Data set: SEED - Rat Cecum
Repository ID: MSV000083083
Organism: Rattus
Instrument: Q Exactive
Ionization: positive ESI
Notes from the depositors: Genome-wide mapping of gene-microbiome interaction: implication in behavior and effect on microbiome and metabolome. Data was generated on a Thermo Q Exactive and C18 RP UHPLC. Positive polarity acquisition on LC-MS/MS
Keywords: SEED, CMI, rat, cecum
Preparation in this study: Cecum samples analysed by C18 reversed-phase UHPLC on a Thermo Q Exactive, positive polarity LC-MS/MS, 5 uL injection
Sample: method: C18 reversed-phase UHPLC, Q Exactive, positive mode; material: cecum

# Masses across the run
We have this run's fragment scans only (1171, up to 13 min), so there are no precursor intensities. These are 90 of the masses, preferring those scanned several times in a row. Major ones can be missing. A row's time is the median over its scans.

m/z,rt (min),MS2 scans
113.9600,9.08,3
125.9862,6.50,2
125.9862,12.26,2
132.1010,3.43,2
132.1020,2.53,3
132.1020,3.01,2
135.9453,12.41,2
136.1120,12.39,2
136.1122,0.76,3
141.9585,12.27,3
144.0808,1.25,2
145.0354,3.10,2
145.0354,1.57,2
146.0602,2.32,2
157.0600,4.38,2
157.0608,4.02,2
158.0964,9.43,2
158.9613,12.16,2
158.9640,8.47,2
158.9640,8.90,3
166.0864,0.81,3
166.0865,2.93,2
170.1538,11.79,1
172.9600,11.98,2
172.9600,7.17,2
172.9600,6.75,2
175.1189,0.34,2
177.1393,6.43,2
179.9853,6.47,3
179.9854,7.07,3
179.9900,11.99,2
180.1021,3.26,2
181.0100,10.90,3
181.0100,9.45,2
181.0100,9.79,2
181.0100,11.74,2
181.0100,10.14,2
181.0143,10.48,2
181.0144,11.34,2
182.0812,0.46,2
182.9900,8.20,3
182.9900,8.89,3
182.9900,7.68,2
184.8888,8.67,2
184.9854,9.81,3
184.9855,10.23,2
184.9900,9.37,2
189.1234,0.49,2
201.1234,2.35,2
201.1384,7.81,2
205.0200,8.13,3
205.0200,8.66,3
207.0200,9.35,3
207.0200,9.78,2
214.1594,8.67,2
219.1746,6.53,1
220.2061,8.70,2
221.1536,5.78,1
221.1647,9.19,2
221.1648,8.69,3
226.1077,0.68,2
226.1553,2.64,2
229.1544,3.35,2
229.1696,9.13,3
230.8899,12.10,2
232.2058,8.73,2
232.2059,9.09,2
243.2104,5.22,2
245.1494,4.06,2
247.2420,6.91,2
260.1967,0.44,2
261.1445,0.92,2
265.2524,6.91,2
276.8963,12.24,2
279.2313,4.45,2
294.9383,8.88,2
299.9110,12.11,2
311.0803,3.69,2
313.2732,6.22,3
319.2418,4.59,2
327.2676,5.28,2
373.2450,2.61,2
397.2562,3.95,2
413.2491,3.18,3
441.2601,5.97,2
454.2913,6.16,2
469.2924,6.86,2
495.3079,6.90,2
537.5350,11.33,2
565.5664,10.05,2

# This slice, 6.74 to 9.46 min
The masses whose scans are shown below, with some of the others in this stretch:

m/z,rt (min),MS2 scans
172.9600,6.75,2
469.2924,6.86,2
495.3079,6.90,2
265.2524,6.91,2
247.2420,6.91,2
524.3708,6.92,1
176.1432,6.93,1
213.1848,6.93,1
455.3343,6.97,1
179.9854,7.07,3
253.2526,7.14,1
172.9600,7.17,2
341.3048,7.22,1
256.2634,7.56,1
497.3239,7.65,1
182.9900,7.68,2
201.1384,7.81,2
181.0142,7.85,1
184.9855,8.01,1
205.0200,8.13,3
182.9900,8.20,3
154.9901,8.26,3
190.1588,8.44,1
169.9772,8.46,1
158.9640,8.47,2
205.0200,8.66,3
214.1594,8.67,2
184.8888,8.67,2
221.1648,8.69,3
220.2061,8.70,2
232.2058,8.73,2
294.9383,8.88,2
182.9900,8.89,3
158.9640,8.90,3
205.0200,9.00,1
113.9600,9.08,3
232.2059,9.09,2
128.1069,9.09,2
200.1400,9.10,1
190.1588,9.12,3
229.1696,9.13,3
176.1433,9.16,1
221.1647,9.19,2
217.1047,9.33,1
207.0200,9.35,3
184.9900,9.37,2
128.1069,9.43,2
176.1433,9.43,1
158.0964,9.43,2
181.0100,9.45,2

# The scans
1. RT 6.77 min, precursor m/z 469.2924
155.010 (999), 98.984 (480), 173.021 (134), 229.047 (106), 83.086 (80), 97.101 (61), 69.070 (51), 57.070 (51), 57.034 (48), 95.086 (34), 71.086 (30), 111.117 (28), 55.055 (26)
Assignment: [M+H]+ of LPG O-16:1, C22H45O8P. Confidence 0.93.
Peak assignments:
229.047 = C6H14O7P+
173.021 = C3H10O6P+
155.010 = C3H8O5P+
98.984 = H4O4P+
97.101 = C7H13+
83.086 = C6H11+
69.070 = C5H9+
57.070 = C4H9+
57.034 = C3H5O+

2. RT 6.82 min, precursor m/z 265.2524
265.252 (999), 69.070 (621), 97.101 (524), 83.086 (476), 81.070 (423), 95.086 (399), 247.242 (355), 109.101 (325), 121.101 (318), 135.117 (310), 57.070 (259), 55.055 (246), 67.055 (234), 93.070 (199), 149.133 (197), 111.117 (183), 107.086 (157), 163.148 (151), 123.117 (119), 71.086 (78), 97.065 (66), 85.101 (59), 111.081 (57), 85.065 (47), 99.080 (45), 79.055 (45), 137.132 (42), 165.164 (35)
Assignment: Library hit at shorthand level: FA 18:1 | C18H34O2 | [M+H-H2O]+.
Peak assignments:
265.252 = C18H33O+ (precursor)
247.242 = C18H31+ (H2O lost)
165.164 = C12H21+ (C6H12O lost)
163.148 = C12H19+ (C6H14O lost)
149.133 = C11H17+ (C7H16O lost)
137.132 = C10H17+ (C8H16O lost)
135.117 = C10H15+ (C8H18O lost)
123.117 = C9H15+ (C9H18O lost)
121.101 = C9H13+ (C9H20O lost)
111.117 = C8H15+ (C10H18O lost)
111.081 = C7H11O+ (C11H22 lost)
109.101 = C8H13+ (C10H20O lost)
107.086 = C8H11+ (C10H22O lost)
99.080 = C6H11O+ (C12H22 lost)
97.101 = C7H13+ (C11H20O lost)
97.065 = C6H9O+ (C12H24 lost)
95.086 = C7H11+ (C11H22O lost)
93.070 = C7H9+ (C11H24O lost)
85.101 = C6H13+ (C12H20O lost)
85.065 = C5H9O+ (C13H24 lost)
83.086 = C6H11+ (C12H22O lost)
81.070 = C6H9+ (C12H24O lost)
79.055 = C6H7+ (C12H26O lost)
71.086 = C5H11+ (C13H22O lost)
69.070 = C5H9+ (C13H24O lost)
67.055 = C5H7+ (C13H26O lost)
57.070 = C4H9+
55.055 = C4H7+

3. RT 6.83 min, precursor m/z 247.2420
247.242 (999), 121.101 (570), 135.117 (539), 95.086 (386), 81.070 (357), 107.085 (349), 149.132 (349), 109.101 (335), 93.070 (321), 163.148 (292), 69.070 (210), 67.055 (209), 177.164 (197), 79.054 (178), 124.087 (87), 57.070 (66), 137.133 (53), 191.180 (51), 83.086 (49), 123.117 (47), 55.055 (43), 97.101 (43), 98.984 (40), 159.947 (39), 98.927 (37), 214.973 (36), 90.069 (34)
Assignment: Elutes with scan 2, and together they fit one molecule, C18H34O2, as [M+H-H2O]+ there and [M+H-2H2O]+ here. The ion is then C18H31+.
Peak assignments:
247.242 = C18H31+ (precursor)
191.180 = C14H23+ (C4H8 lost)
177.164 = C13H21+ (C5H10 lost)
163.148 = C12H19+ (C6H12 lost)
149.132 = C11H17+ (C7H14 lost)
137.133 = C10H17+ (C8H14 lost)
135.117 = C10H15+ (C8H16 lost)
123.117 = C9H15+ (C9H16 lost)
121.101 = C9H13+ (C9H18 lost)
109.101 = C8H13+ (C10H18 lost)
107.085 = C8H11+ (C10H20 lost)
97.101 = C7H13+ (C11H18 lost)
95.086 = C7H11+ (C11H20 lost)
93.070 = C7H9+ (C11H22 lost)
83.086 = C6H11+ (C12H20 lost)
81.070 = C6H9+ (C12H22 lost)
79.054 = C6H7+ (C12H24 lost)
69.070 = C5H9+ (C13H22 lost)
67.055 = C5H7+ (C13H24 lost)
57.070 = C4H9+ (C14H22 lost)
55.055 = C4H7+ (C14H24 lost)

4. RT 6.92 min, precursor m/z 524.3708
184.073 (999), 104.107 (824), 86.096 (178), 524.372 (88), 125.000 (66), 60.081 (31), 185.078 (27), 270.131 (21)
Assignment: [M+H]+ of LPC 18:0, C26H54NO7P (rule-based lipid annotation). The spectrum gives chain length, not branching or attachment site.
Peak assignments:
524.372 = C26H55NO7P+ (precursor)
184.073 = C5H15NO4P+
125.000 = C2H6O4P+
104.107 = C5H14NO+
86.096 = C5H12N+

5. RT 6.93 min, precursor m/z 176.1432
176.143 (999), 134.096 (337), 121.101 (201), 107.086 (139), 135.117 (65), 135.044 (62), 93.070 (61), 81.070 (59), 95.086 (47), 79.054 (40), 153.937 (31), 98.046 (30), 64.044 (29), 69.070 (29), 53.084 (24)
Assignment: Ion formula C12H18N+; adduct and structure open. Confidence 0.99.
Peak assignments:
176.143 = C12H18N+ (precursor)
135.117 = C10H15+ (C2H3N lost)
134.096 = C9H12N+ (C3H6 lost)
121.101 = C9H13+ (C3H5N lost)
107.086 = C8H11+ (C4H7N lost)
95.086 = C7H11+ (C5H7N lost)
93.070 = C7H9+ (C5H9N lost)
81.070 = C6H9+ (C6H9N lost)
79.054 = C6H7+ (C6H11N lost)
69.070 = C5H9+ (C7H9N lost)

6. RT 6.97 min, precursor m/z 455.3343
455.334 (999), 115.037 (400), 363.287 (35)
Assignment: C24H48NaO6+; most likely C24H48O6 as [M+Na]+. No structure assigned. Confidence 1.00. Class: Fatty Acyls.
Peak assignments:
455.334 = C24H48NaO6+ (precursor)
363.287 = C21H40NaO3+ (C3H8O3 lost)
115.037 = C3H8NaO3+

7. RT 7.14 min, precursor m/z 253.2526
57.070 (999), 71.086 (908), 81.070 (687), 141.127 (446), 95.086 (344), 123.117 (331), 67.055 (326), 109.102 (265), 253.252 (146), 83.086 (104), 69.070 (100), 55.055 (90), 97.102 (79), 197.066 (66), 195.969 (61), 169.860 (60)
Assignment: Ion formula C17H33O+; adduct and structure open. Confidence 1.00. Class: Fatty Acyls.
Peak assignments:
253.252 = C17H33O+ (precursor)
141.127 = C9H17O+ (C8H16 lost)
123.117 = C9H15+ (C8H18O lost)
109.102 = C8H13+ (C9H20O lost)
97.102 = C7H13+ (C10H20O lost)
95.086 = C7H11+ (C10H22O lost)
83.086 = C6H11+ (C11H22O lost)
81.070 = C6H9+ (C11H24O lost)
71.086 = C5H11+ (C12H22O lost)
69.070 = C5H9+ (C12H24O lost)
67.055 = C5H7+ (C12H26O lost)
57.070 = C4H9+ (C13H24O lost)
55.055 = C4H7+ (C13H26O lost)

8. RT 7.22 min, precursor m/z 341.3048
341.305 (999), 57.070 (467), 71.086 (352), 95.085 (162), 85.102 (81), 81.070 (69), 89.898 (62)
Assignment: Ion formula C21H41O3+; adduct and structure open. Confidence 1.00.
Peak assignments:
341.305 = C21H41O3+ (precursor)
95.085 = C7H11+
85.102 = C6H13+
81.070 = C6H9+
71.086 = C5H11+
57.070 = C4H9+

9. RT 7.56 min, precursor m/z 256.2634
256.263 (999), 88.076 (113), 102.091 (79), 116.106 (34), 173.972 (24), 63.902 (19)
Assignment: C16H34NO+; most likely C16H33NO as [M+H]+. No structure assigned. Confidence 0.94.
Ranked candidates for C16H33NO [M+H]+:
Palmitamide, CCCCCCCCCCCCCCCC(N)=O (32%)
other (68%)
Peak assignments:
256.263 = C16H34NO+ (precursor)
116.106 = C6H14NO+ (C10H20 lost)
102.091 = C5H12NO+ (C11H22 lost)
88.076 = C4H10NO+ (C12H24 lost)

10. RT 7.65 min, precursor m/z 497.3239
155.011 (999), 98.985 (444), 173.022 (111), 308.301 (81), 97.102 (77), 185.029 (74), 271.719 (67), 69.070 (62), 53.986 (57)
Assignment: [M+H]+ of LPG O-18:1, C24H49O8P. Confidence 0.91.
Peak assignments:
173.022 = C3H10O6P+
155.011 = C3H8O5P+
98.985 = H4O4P+
97.102 = C7H13+
69.070 = C5H9+

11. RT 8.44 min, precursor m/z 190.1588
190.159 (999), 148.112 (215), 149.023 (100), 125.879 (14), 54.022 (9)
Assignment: C13H20N+; most likely C13H19N as [M+H]+. No structure assigned. Confidence 0.81.
Peak assignments:
190.159 = C13H20N+ (precursor)
148.112 = C10H14N+ (C3H6 lost)

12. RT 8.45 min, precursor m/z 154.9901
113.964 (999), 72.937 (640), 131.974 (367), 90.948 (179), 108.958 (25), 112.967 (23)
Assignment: Reads as inorganic or metal-containing ion. Confidence 0.80.

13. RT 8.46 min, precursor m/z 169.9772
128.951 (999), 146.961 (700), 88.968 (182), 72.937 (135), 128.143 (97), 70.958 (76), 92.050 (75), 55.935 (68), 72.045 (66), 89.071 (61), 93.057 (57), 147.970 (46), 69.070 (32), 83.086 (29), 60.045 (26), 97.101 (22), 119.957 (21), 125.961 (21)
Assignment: Reads as inorganic or metal-containing ion. Confidence 0.80.

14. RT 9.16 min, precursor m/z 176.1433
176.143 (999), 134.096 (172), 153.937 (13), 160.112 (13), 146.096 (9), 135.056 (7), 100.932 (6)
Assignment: Ion formula C12H18N+; adduct and structure open. Confidence 1.00.
Peak assignments:
176.143 = C12H18N+ (precursor)
160.112 = C11H14N+ (CH4 lost)
146.096 = C10H12N+ (C2H6 lost)
134.096 = C9H12N+ (C3H6 lost)

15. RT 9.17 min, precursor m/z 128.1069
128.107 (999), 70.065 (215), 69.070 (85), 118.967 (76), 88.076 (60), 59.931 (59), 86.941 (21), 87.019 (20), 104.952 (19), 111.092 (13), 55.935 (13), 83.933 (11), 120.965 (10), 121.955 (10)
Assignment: Ion formula C7H14NO+; adduct and structure open. Confidence 0.99.
Ranked candidates for C7H13NO [M+H]+:
1-acetylpiperidine, CC(=O)N1CCCCC1 (13%)
other (87%)
Peak assignments:
128.107 = C7H14NO+ (precursor)
88.076 = C4H10NO+ (C3H4 lost)
70.065 = C4H8N+ (C3H6O lost)
69.070 = C5H9+ (C2H5NO lost)

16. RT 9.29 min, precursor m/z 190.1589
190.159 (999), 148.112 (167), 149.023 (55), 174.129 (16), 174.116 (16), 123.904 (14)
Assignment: Ion formula C13H20N+; adduct and structure open. Confidence 1.00.
Ranked candidates for C13H19N [M+H]+:
3,3-dimethyl-6-propan-2-yl-1,2-dihydroindole, CC(C)c1ccc2c(c1)NCC2(C)C (4%)
2-methyl-8-propan-2-yl-1,2,3,4-tetrahydroquinoline, CC1CCc2cccc(C(C)C)c2N1 (4%)
3,3-dimethyl-7-propan-2-yl-1,2-dihydroindole, CC(C)c1cccc2c1NCC2(C)C (4%)
other (88%)
Peak assignments:
190.159 = C13H20N+ (precursor)
148.112 = C10H14N+ (C3H6 lost)

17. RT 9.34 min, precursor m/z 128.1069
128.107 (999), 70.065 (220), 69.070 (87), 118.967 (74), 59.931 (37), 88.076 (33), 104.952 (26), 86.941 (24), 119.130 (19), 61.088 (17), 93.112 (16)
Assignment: Ion formula C7H14NO+; adduct and structure open. Confidence 0.99.
Ranked candidates for C7H13NO [M+H]+:
1-acetylpiperidine, CC(=O)N1CCCCC1 (13%)
other (87%)
Peak assignments:
128.107 = C7H14NO+ (precursor)
88.076 = C4H10NO+ (C3H4 lost)
70.065 = C4H8N+ (C3H6O lost)
69.070 = C5H9+ (C2H5NO lost)

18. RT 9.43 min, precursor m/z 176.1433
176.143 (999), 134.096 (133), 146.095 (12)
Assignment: Ion formula C12H18N+; adduct and structure open. Confidence 0.98.
Peak assignments:
176.143 = C12H18N+ (precursor)
134.096 = C9H12N+ (C3H6 lost)

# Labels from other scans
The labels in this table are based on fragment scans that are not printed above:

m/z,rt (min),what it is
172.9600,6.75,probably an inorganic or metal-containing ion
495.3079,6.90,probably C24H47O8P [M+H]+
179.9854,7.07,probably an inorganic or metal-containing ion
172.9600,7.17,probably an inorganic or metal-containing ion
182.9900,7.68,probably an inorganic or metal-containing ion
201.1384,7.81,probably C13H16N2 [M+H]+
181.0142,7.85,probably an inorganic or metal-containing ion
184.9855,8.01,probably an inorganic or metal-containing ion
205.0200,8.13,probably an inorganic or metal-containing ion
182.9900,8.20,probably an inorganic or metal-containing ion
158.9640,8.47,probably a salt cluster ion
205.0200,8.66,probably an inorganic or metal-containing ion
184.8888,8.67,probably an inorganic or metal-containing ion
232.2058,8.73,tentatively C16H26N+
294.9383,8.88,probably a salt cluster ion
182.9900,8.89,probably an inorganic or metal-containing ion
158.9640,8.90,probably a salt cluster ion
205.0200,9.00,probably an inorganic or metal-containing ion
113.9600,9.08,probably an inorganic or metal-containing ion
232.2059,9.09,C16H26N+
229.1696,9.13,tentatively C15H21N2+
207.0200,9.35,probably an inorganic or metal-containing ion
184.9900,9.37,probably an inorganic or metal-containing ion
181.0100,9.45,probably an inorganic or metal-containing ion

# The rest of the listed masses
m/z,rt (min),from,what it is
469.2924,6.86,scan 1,"LPG O-16:1, C22H45O8P [M+H]+"
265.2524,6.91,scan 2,"putatively FA 18:1, C18H34O2 [M+H-H2O]+"
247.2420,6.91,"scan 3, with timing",probably [M+H-2H2O]+ of the molecule that gives 265.2524 (putatively FA 18:1)
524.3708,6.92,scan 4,"LPC 18:0, C26H54NO7P [M+H]+"
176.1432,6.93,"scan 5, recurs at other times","C12H18N+ (perhaps background, or a peak's tail)"
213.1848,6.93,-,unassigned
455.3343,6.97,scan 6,probably C24H48O6 [M+Na]+
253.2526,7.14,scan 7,C17H33O+
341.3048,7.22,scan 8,C21H41O3+
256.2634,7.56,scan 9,probably C16H33NO [M+H]+
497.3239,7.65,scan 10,"LPG O-18:1, C24H49O8P [M+H]+"
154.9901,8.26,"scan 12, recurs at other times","probably an inorganic or metal-containing ion (perhaps background, or a peak's tail)"
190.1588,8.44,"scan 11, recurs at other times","probably C13H19N [M+H]+ (perhaps background, or a peak's tail)"
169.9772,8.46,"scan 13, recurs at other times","probably an inorganic or metal-containing ion (perhaps background, or a peak's tail)"
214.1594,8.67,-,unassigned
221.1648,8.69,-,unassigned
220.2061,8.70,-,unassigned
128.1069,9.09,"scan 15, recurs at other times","C7H14NO+ (perhaps background, or a peak's tail)"
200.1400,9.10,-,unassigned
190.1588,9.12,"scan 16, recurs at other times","C13H20N+ (perhaps background, or a peak's tail)"
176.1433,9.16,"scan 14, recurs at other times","C12H18N+ (perhaps background, or a peak's tail)"
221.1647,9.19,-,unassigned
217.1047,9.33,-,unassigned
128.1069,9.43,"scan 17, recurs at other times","C7H14NO+ (perhaps background, or a peak's tail)"
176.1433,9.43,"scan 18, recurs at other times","C12H18N+ (perhaps background, or a peak's tail)"
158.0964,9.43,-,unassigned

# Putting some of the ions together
- At 6.91 min, 2 masses probably come from one molecule, putatively FA 18:1 (C18H34O2): 265.2524 [M+H-H2O]+ and 247.2420 [M+H-2H2O]+.